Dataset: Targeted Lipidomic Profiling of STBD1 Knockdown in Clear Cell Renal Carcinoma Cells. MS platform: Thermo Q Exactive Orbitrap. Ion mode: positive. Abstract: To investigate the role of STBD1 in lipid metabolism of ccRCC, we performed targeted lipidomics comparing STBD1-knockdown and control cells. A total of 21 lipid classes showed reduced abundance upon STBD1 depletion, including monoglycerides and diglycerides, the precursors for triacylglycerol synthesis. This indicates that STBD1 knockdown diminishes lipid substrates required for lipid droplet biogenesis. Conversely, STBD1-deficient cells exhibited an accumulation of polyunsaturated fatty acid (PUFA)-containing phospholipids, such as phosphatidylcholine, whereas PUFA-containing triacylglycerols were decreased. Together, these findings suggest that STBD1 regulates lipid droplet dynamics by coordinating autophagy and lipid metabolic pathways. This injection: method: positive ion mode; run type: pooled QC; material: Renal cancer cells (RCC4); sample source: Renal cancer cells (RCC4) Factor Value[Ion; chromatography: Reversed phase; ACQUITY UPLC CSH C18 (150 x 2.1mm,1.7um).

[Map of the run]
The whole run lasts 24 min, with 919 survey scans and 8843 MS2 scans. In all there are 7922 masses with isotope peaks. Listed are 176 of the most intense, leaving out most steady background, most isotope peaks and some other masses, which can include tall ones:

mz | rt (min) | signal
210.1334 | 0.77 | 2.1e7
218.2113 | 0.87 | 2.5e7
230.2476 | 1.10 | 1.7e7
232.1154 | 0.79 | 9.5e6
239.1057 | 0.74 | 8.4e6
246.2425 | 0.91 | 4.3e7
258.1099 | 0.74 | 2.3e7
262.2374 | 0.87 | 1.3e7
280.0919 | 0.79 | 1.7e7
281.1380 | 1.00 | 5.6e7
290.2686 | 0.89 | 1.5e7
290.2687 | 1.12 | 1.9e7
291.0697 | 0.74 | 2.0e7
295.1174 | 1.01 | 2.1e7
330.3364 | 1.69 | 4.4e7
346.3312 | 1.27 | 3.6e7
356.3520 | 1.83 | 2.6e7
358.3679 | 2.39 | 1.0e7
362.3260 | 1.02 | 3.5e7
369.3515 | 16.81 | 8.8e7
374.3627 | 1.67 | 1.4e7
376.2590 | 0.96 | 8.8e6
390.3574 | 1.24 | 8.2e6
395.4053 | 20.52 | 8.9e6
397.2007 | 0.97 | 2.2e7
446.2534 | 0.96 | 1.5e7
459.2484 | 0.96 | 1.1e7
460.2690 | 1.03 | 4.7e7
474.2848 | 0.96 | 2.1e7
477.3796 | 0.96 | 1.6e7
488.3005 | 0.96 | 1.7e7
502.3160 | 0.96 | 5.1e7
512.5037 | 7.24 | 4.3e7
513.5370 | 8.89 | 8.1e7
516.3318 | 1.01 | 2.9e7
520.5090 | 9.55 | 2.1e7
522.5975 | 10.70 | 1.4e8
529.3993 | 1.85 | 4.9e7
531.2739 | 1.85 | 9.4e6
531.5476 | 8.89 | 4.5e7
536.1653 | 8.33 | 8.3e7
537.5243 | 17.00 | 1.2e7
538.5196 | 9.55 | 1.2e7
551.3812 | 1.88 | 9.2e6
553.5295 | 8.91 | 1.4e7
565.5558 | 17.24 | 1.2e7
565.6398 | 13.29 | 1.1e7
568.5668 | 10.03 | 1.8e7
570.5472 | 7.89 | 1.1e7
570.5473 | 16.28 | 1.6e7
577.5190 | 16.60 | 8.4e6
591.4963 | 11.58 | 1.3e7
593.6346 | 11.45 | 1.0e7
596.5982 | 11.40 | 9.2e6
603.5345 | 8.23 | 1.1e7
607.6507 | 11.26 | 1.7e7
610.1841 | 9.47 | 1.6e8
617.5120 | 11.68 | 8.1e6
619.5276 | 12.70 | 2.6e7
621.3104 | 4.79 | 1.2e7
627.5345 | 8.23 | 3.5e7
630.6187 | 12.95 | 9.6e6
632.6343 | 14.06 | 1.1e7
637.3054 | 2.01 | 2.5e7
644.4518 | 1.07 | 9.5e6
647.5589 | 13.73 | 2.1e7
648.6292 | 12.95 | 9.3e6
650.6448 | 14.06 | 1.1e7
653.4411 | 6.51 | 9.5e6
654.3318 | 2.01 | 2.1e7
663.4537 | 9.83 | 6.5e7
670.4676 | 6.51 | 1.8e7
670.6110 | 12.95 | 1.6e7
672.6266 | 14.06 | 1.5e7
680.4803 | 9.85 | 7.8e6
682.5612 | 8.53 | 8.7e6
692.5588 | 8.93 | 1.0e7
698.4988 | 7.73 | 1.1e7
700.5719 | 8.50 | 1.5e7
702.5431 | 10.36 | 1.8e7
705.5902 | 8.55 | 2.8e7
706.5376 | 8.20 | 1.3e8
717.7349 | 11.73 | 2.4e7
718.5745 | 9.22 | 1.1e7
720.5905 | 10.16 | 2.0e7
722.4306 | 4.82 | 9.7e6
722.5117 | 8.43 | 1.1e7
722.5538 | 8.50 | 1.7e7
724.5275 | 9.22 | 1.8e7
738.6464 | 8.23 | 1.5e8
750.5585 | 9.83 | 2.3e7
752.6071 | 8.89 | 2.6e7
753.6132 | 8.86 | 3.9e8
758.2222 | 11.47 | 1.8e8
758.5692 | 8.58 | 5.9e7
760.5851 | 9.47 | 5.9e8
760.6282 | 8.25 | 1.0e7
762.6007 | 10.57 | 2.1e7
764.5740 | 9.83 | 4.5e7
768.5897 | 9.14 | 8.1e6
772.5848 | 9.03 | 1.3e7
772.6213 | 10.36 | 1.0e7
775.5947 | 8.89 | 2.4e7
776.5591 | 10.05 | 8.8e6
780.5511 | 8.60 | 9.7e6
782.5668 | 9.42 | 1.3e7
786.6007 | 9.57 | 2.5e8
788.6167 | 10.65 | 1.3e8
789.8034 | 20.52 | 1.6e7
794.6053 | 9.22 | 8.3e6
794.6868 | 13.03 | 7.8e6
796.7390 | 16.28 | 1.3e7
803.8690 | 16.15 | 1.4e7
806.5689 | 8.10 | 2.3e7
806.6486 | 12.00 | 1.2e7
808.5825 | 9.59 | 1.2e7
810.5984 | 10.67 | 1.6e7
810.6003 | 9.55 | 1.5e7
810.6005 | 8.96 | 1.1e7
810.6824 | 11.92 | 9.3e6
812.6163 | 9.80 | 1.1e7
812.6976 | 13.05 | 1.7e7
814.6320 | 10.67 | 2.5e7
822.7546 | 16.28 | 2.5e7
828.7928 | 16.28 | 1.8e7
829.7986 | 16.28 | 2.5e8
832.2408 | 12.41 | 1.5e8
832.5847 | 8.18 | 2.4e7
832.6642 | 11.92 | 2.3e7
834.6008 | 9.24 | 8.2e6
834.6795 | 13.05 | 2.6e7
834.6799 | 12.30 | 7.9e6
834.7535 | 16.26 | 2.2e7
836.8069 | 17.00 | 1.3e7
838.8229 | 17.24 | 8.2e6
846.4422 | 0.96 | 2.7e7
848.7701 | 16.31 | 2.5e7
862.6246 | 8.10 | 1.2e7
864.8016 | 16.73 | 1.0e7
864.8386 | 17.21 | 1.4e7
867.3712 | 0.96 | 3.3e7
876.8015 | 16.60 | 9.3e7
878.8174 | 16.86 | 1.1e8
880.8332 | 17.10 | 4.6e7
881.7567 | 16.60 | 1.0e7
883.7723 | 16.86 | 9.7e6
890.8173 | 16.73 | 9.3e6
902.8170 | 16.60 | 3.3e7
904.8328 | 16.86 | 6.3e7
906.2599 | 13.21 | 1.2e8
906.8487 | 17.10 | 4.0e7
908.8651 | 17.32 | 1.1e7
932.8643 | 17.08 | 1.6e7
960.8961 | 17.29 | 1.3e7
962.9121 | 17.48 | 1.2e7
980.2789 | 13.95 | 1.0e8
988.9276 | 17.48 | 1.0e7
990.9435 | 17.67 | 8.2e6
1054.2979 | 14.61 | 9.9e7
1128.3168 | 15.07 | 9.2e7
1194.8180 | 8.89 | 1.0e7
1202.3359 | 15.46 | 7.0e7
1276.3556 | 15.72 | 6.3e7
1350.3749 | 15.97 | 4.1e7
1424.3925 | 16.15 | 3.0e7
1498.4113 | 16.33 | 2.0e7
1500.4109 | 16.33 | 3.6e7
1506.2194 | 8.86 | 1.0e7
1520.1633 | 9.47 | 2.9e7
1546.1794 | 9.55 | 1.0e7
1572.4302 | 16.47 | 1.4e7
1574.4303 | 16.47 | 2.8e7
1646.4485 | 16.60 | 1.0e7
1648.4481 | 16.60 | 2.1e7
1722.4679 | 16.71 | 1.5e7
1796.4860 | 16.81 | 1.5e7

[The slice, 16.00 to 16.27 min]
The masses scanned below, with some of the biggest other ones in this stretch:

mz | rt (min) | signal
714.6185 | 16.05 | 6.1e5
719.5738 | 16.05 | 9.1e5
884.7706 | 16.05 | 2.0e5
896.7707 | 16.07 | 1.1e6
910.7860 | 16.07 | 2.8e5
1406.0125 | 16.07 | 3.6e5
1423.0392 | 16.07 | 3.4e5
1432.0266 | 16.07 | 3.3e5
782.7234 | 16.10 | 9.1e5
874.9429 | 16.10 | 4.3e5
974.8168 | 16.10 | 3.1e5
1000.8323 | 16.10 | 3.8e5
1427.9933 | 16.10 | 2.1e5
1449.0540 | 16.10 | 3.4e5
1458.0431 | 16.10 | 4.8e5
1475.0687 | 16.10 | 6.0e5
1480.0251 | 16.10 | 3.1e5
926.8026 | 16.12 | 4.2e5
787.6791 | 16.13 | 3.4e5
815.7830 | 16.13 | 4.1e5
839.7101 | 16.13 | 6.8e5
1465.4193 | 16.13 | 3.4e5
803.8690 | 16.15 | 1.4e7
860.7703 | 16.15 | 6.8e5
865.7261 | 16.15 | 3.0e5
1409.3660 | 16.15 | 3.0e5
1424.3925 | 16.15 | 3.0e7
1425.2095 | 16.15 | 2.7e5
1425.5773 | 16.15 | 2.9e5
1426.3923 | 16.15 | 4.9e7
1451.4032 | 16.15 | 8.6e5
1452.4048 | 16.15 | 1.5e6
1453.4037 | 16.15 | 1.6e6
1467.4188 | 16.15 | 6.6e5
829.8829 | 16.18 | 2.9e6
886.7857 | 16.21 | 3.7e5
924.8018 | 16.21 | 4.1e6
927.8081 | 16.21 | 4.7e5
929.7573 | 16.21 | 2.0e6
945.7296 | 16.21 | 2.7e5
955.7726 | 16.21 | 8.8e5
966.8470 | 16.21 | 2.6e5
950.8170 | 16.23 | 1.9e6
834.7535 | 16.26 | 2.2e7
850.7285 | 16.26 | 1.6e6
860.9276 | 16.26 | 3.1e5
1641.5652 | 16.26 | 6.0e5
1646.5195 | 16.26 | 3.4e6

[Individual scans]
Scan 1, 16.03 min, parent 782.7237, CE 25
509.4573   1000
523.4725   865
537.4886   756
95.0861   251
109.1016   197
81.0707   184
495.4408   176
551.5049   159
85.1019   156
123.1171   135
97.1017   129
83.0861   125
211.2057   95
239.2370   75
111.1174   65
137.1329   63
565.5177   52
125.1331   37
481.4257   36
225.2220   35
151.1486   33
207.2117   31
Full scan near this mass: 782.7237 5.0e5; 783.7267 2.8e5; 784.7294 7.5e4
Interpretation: Level 3: TG 45:0 | C48H92O6 | [M+NH4]+. Only the total of carbons and double bonds is known.
Peak assignments: 551.5049 C35H67O4+ | 537.4886 C34H65O4+ | 509.4573 C32H61O4+ | 239.2370 C16H31O+ | 211.2057 C14H27O+ | 137.1329 C10H17+ | 123.1171 C9H15+ | 111.1174 C8H15+ | 109.1016 C8H13+ | 97.1017 C7H13+ | 95.0861 C7H11+ | 85.1019 C6H13+ | 83.0861 C6H11+ | 81.0707 C6H9+

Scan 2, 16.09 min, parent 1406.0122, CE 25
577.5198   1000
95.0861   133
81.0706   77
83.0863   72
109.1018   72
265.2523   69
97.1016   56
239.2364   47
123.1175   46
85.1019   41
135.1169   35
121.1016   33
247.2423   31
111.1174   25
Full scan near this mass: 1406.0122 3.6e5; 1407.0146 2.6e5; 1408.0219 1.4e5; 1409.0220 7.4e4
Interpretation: The ion is C77H147O17P2+. Much of the strong signal is not assigned to this ion.

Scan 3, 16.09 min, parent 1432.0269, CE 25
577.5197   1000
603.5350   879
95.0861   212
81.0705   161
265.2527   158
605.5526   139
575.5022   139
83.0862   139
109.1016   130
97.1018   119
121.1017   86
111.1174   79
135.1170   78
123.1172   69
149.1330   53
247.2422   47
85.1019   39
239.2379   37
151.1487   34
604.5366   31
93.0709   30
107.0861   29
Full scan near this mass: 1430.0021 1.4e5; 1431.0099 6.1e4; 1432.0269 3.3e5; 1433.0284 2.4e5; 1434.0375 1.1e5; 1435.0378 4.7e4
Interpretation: The ion is C79H149O17P2+. Much of the strong signal is not assigned to this ion.

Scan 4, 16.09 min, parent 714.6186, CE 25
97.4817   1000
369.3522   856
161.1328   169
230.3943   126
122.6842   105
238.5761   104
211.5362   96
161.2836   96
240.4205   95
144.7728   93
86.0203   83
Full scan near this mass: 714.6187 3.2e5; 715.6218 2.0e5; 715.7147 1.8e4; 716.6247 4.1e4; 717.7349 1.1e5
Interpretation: Probably CE 22:6, C49H76O2, as [M+NH4]+. Much of the strong signal is not assigned to this ion.

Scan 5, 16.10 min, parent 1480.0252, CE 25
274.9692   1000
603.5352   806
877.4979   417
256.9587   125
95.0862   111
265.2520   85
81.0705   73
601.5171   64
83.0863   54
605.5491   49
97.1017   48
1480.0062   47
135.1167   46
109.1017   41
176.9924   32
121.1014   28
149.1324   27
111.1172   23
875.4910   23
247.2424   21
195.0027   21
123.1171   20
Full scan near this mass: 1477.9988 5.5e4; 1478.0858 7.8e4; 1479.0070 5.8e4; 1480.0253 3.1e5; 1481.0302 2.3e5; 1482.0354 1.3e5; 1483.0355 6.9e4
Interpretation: Ion formula probably C81H150NaO17P2+.

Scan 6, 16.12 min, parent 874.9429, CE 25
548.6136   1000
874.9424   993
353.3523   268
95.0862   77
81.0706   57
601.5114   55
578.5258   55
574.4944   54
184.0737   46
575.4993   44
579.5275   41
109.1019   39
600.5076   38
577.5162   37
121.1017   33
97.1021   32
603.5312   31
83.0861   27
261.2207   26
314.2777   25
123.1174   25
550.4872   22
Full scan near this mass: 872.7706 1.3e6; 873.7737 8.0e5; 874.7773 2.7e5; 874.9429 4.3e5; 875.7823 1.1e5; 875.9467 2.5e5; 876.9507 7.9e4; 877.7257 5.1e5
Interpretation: Low-mass fragments fit 95.0862 C7H11+, 81.0706 C6H9+.

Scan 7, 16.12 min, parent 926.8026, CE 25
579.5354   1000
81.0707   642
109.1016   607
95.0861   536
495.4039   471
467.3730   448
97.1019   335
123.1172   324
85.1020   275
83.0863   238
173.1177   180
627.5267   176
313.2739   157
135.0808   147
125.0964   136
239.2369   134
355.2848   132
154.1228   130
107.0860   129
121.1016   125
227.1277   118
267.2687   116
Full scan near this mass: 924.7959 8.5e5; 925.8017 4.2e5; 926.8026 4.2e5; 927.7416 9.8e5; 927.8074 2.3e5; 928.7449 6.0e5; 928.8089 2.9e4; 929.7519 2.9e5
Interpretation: Ion formula probably C55H108NO9+. Estimated probability 0.59.
Peak assignments: 579.5354 C37H71O4+ | 355.2848 C21H39O4+ | 267.2687 C18H35O+ | 173.1177 C9H17O3+ | 154.1228 C9H16NO+ | 135.0808 C9H11O+ | 125.0964 C8H13O+ | 123.1172 C9H15+ | 121.1016 C9H13+ | 109.1016 C8H13+ | 107.0860 C8H11+ | 97.1019 C7H13+ | 95.0861 C7H11+ | 85.1020 C6H13+ | 83.0863 C6H11+ | 81.0707 C6H9+

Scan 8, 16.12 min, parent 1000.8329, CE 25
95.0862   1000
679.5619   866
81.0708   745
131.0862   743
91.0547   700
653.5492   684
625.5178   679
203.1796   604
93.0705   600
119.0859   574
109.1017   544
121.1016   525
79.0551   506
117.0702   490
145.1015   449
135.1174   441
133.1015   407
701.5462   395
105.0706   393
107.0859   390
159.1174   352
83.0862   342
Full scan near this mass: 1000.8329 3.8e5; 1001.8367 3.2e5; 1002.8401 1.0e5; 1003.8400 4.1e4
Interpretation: Ion formula probably C65H110NO6+.
Peak assignments: 203.1796 C15H23+ | 159.1174 C12H15+ | 145.1015 C11H13+ | 135.1174 C10H15+ | 133.1015 C10H13+ | 131.0862 C10H11+ | 121.1016 C9H13+ | 119.0859 C9H11+ | 117.0702 C9H9+ | 109.1017 C8H13+ | 107.0859 C8H11+ | 105.0706 C8H9+ | 95.0862 C7H11+ | 93.0705 C7H9+ | 91.0547 C7H7+ | 83.0862 C6H11+ | 81.0708 C6H9+ | 79.0551 C6H7+

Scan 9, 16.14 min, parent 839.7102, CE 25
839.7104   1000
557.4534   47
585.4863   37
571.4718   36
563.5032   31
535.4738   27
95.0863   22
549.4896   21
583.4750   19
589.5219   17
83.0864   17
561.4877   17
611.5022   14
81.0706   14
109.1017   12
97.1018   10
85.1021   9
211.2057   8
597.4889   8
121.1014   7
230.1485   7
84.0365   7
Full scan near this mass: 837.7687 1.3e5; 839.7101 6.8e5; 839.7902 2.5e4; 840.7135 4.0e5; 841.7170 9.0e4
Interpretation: The ion is C52H96NaO6+. Estimated probability 0.97. Class: Glycerolipids.
Peak assignments: 839.7104 C52H96NaO6+ (precursor) | 611.5022 C38H68NaO4+ | 597.4889 C37H66NaO4+ | 589.5219 C38H69O4+ | 585.4863 C36H66NaO4+ | 571.4718 C35H64NaO4+ | 563.5032 C34H68NaO4+ | 561.4877 C34H66NaO4+ | 549.4896 C35H65O4+ | 211.2057 C14H27O+ | 121.1014 C9H13+ | 109.1017 C8H13+ | 97.1018 C7H13+ | 95.0863 C7H11+ | 85.1021 C6H13+ | 83.0864 C6H11+ | 81.0706 C6H9+

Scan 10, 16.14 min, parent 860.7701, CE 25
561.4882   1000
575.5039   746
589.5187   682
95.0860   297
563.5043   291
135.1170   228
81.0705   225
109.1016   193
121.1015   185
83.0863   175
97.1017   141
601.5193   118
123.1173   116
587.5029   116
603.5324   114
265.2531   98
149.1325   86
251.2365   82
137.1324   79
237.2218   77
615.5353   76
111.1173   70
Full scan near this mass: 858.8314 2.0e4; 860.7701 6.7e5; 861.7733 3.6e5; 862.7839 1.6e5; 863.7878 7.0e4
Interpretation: Lipid: TG 51:3 (C54H98O6, [M+NH4]+). Only the total of carbons and double bonds is known.
Peak assignments: 615.5353 C40H71O4+ | 563.5043 C36H67O4+ | 265.2531 C18H33O+ | 237.2218 C16H29O+ | 149.1325 C11H17+ | 137.1324 C10H17+ | 135.1170 C10H15+ | 123.1173 C9H15+ | 121.1015 C9H13+ | 111.1173 C8H15+ | 109.1016 C8H13+ | 97.1017 C7H13+ | 95.0860 C7H11+ | 83.0863 C6H11+ | 81.0705 C6H9+

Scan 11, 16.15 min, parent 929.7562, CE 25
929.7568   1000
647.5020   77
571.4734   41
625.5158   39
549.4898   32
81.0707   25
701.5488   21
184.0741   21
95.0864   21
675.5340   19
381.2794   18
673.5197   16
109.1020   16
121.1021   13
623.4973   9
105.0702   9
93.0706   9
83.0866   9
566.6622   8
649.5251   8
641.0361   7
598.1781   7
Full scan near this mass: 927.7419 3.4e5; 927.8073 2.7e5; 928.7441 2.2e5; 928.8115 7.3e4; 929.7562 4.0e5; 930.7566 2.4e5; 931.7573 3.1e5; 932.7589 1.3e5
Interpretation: Likely formula C59H102O6 ([M+Na]+, ion C59H102NaO6+). Estimated probability 0.73.
Peak assignments: 929.7568 C59H102NaO6+ (precursor) | 701.5488 C45H74NaO4+ | 675.5340 C43H72NaO4+ | 673.5197 C43H70NaO4+ | 647.5020 C41H68NaO4+ | 549.4898 C35H65O4+ | 381.2794 C26H37O2+ | 121.1021 C9H13+ | 109.1020 C8H13+ | 105.0702 C8H9+ | 95.0864 C7H11+ | 93.0706 C7H9+ | 83.0866 C6H11+ | 81.0707 C6H9+

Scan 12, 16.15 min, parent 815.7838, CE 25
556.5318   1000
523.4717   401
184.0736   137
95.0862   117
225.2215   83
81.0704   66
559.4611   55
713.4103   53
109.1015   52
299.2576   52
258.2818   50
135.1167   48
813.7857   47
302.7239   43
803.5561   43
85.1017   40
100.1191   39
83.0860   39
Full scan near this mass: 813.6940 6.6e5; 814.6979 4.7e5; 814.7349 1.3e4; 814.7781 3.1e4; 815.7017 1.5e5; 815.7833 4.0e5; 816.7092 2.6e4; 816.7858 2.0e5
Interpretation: Low-mass fragments fit 109.1015 C8H13+, 95.0862 C7H11+, 81.0704 C6H9+.

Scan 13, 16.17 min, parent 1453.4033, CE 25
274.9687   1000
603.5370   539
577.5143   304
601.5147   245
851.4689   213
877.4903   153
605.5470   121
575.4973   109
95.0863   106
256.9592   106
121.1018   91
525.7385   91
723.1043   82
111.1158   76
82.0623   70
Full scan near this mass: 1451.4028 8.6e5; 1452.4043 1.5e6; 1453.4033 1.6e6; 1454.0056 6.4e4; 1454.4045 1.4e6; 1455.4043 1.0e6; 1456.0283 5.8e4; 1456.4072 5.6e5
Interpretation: Low-mass fragments fit 121.1018 C9H13+, 95.0863 C7H11+.

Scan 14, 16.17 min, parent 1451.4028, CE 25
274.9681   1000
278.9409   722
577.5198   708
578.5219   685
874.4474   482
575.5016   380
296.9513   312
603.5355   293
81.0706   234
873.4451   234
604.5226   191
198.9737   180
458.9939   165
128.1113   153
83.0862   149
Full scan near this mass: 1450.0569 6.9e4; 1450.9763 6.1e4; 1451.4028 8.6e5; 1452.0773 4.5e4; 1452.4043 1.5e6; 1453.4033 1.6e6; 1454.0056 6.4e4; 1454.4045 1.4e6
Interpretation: Low-mass fragments fit 83.0862 C6H11+, 81.0706 C6H9+.

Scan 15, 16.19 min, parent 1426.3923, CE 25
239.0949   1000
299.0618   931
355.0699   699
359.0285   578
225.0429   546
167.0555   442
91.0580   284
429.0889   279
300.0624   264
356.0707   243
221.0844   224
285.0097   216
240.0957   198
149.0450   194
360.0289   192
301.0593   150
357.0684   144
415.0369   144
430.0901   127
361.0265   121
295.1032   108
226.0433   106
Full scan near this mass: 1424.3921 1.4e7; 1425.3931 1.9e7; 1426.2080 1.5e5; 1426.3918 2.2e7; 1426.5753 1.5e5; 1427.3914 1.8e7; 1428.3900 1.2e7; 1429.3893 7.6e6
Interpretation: Reads as siloxane background ion. Estimated probability 0.95.

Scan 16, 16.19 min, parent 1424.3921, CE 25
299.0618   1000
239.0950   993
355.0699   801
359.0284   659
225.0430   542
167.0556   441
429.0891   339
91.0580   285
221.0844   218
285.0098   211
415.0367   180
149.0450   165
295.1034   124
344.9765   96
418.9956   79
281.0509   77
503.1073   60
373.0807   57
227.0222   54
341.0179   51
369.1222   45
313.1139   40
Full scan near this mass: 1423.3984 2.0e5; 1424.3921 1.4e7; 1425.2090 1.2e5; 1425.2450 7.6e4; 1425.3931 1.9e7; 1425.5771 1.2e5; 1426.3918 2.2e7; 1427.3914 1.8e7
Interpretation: Reads as siloxane background ion. Estimated probability 0.95.

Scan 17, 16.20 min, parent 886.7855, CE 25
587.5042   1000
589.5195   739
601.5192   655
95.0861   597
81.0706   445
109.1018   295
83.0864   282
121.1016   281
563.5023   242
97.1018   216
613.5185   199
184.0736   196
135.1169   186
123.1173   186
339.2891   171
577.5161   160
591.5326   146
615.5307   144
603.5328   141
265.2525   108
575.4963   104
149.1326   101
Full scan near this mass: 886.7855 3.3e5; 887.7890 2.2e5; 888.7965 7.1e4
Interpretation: [M+NH4]+ of TG 53:4, C56H100O6 (rule-based lipid annotation). Sum composition; the individual chains are not resolved.
Peak assignments: 587.5042 C38H67O4+ | 149.1326 C11H17+ | 135.1169 C10H15+ | 123.1173 C9H15+ | 121.1016 C9H13+ | 109.1018 C8H13+ | 97.1018 C7H13+ | 95.0861 C7H11+ | 83.0864 C6H11+ | 81.0706 C6H9+

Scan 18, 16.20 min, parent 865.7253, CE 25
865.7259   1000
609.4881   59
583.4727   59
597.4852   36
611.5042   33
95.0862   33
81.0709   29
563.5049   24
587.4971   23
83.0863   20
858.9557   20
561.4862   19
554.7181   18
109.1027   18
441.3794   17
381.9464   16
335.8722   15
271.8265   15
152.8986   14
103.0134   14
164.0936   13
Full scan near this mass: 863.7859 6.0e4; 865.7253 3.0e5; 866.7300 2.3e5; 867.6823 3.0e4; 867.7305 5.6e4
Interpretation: Elutes with scan 10, and the two masses fit one molecule, C54H98O6, as [M+NH4]+ there and [M+Na]+ here. That would make the ion C54H98NaO6+.
Peak assignments: 865.7259 C54H98NaO6+ (precursor) | 609.4881 C38H66NaO4+ | 583.4727 C36H64NaO4+ | 561.4862 C34H66NaO4+ | 95.0862 C7H11+ | 83.0863 C6H11+ | 81.0709 C6H9+

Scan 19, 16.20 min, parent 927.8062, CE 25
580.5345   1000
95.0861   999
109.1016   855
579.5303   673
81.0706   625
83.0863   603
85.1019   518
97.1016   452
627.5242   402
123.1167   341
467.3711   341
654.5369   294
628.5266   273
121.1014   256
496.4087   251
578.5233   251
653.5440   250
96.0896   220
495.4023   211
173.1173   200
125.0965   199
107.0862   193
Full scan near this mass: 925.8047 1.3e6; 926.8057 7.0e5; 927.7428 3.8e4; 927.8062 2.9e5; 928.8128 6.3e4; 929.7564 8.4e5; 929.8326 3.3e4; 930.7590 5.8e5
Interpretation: Low-mass fragments fit 125.0965 C8H13O+, 121.1014 C9H13+, 109.1016 C8H13+, 107.0862 C8H11+, 97.1016 C7H13+, 95.0861 C7H11+, 85.1019 C6H13+, 83.0863 C6H11+, 81.0706 C6H9+.

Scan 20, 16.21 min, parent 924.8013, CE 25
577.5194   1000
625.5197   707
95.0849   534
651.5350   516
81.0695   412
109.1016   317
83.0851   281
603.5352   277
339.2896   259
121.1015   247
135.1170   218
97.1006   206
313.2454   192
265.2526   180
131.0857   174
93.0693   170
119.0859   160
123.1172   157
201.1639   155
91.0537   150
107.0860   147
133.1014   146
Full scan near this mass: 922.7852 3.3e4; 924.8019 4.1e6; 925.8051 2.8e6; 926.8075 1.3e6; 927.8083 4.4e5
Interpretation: Elutes with scan 11, and together they fit one molecule, C59H102O6, as [M+Na]+ there and [M+NH4]+ here. Level 3: TG 56:6 | C59H102O6 | [M+NH4]+. Only the total of carbons and double bonds is known.
Peak assignments: 625.5197 C41H69O4+ | 201.1639 C15H21+ | 135.1170 C10H15+ | 133.1014 C10H13+ | 131.0857 C10H11+ | 123.1172 C9H15+ | 121.1015 C9H13+ | 119.0859 C9H11+ | 109.1016 C8H13+ | 107.0860 C8H11+ | 91.0537 C7H7+ | 83.0851 C6H11+ | 81.0695 C6H9+

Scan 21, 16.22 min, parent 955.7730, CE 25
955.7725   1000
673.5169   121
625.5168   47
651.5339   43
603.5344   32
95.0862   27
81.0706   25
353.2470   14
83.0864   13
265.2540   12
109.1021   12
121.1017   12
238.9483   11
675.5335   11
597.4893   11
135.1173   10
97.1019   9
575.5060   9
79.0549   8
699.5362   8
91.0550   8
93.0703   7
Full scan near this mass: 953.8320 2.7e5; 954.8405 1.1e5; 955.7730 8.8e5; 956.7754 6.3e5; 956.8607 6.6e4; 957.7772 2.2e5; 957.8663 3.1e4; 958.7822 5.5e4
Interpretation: The ion is C61H104NaO6+.

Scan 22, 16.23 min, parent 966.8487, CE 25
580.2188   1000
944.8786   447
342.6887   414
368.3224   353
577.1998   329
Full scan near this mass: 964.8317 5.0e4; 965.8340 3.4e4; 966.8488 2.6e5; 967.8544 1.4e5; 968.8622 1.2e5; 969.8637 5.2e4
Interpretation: Ion formula probably C62H112NO6+. Much of the strong signal is not assigned to this ion.

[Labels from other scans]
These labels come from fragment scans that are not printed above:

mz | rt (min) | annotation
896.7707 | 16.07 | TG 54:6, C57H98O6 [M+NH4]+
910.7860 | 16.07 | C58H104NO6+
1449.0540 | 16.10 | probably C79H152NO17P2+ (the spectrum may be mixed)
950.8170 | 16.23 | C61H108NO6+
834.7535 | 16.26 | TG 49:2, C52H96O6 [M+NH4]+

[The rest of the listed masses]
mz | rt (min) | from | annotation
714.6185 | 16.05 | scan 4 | likely CE 22:6, C49H76O2 [M+NH4]+ (the spectrum may be mixed)
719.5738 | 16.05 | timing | probably [M+Na]+ of the molecule that gives 714.6185 (likely CE 22:6)
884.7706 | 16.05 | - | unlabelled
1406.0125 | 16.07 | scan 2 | probably C77H147O17P2+ (the spectrum may be mixed), which with 1427.9933 and 1423.0392 fits [M+H]+ of C77H146O17P2
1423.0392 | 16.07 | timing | probably [M+NH4]+ of the molecule that gives 1406.0125 (C77H146O17P2)
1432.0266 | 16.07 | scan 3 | probably C79H149O17P2+ (the spectrum may be mixed)
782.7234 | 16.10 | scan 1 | TG 45:0, C48H92O6 [M+NH4]+
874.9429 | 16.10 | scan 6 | unlabelled
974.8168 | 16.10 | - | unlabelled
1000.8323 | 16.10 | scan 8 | tentatively C65H110NO6+
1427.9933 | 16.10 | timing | probably [M+Na]+ of the molecule that gives 1406.0125 (C77H146O17P2)
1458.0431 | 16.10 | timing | probably [M+H]+ of the molecule that gives 1480.0251 (tentatively C81H150O17P2)
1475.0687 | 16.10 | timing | probably [M+NH4]+ of the molecule that gives 1480.0251 (tentatively C81H150O17P2)
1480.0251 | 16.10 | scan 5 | tentatively C81H150NaO17P2+, which with 1458.0431 and 1475.0687 fits [M+Na]+ of C81H150O17P2
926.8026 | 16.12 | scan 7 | tentatively C55H108NO9+
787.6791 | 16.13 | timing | probably [M+Na]+ of the molecule that gives 782.7234 (TG 45:0)
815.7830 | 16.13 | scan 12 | unlabelled
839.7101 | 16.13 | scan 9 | C52H96NaO6+
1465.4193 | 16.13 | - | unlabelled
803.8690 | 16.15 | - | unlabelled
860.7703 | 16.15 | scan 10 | TG 51:3, C54H98O6 [M+NH4]+
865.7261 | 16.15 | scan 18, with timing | probably [M+Na]+ of the molecule that gives 860.7703 (TG 51:3)
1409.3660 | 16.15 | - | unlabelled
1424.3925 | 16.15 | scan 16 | probably a siloxane background ion
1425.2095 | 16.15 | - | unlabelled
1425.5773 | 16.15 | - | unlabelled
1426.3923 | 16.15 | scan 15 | probably a siloxane background ion
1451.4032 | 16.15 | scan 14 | unlabelled
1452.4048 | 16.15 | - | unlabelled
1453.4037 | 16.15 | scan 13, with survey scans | probably an isotope peak of 1452.4048
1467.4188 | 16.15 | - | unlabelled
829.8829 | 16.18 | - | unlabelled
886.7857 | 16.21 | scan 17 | TG 53:4, C56H100O6 [M+NH4]+
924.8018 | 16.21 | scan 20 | TG 56:6, C59H102O6 [M+NH4]+
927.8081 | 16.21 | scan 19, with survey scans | probably an isotope peak of 924.8018
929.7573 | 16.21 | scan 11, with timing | probably [M+Na]+ of the molecule that gives 924.8018 (TG 56:6)
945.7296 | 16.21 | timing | probably [M+K]+ of the molecule that gives 924.8018 (TG 56:6)
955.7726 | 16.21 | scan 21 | probably C61H104NaO6+
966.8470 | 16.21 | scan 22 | tentatively C62H112NO6+ (the spectrum may be mixed)
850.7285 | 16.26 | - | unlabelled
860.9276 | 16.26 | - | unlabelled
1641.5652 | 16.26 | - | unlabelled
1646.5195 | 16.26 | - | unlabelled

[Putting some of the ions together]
- At 16.05 min, 2 masses probably come from one molecule, likely CE 22:6 (C49H76O2): 714.6185 [M+NH4]+ and 719.5738 [M+Na]+.
- At 16.07 min, 3 masses probably come from one molecule, C77H146O17P2: 1406.0125 [M+H]+, 1427.9933 [M+Na]+ and 1423.0392 [M+NH4]+.
- At 16.10 min, 2 masses probably come from one molecule, TG 45:0 (C48H92O6): 782.7234 [M+NH4]+ and 787.6791 [M+Na]+.
- At 16.10 min, 3 masses probably come from one molecule, C81H150O17P2: 1480.0251 [M+Na]+, 1458.0431 [M+H]+ and 1475.0687 [M+NH4]+.
- At 16.15 min, 2 masses probably come from one molecule, TG 51:3 (C54H98O6): 860.7703 [M+NH4]+ and 865.7261 [M+Na]+.
- At 16.21 min, 3 masses probably come from one molecule, TG 56:6 (C59H102O6): 924.8018 [M+NH4]+, 929.7573 [M+Na]+ and 945.7296 [M+K]+.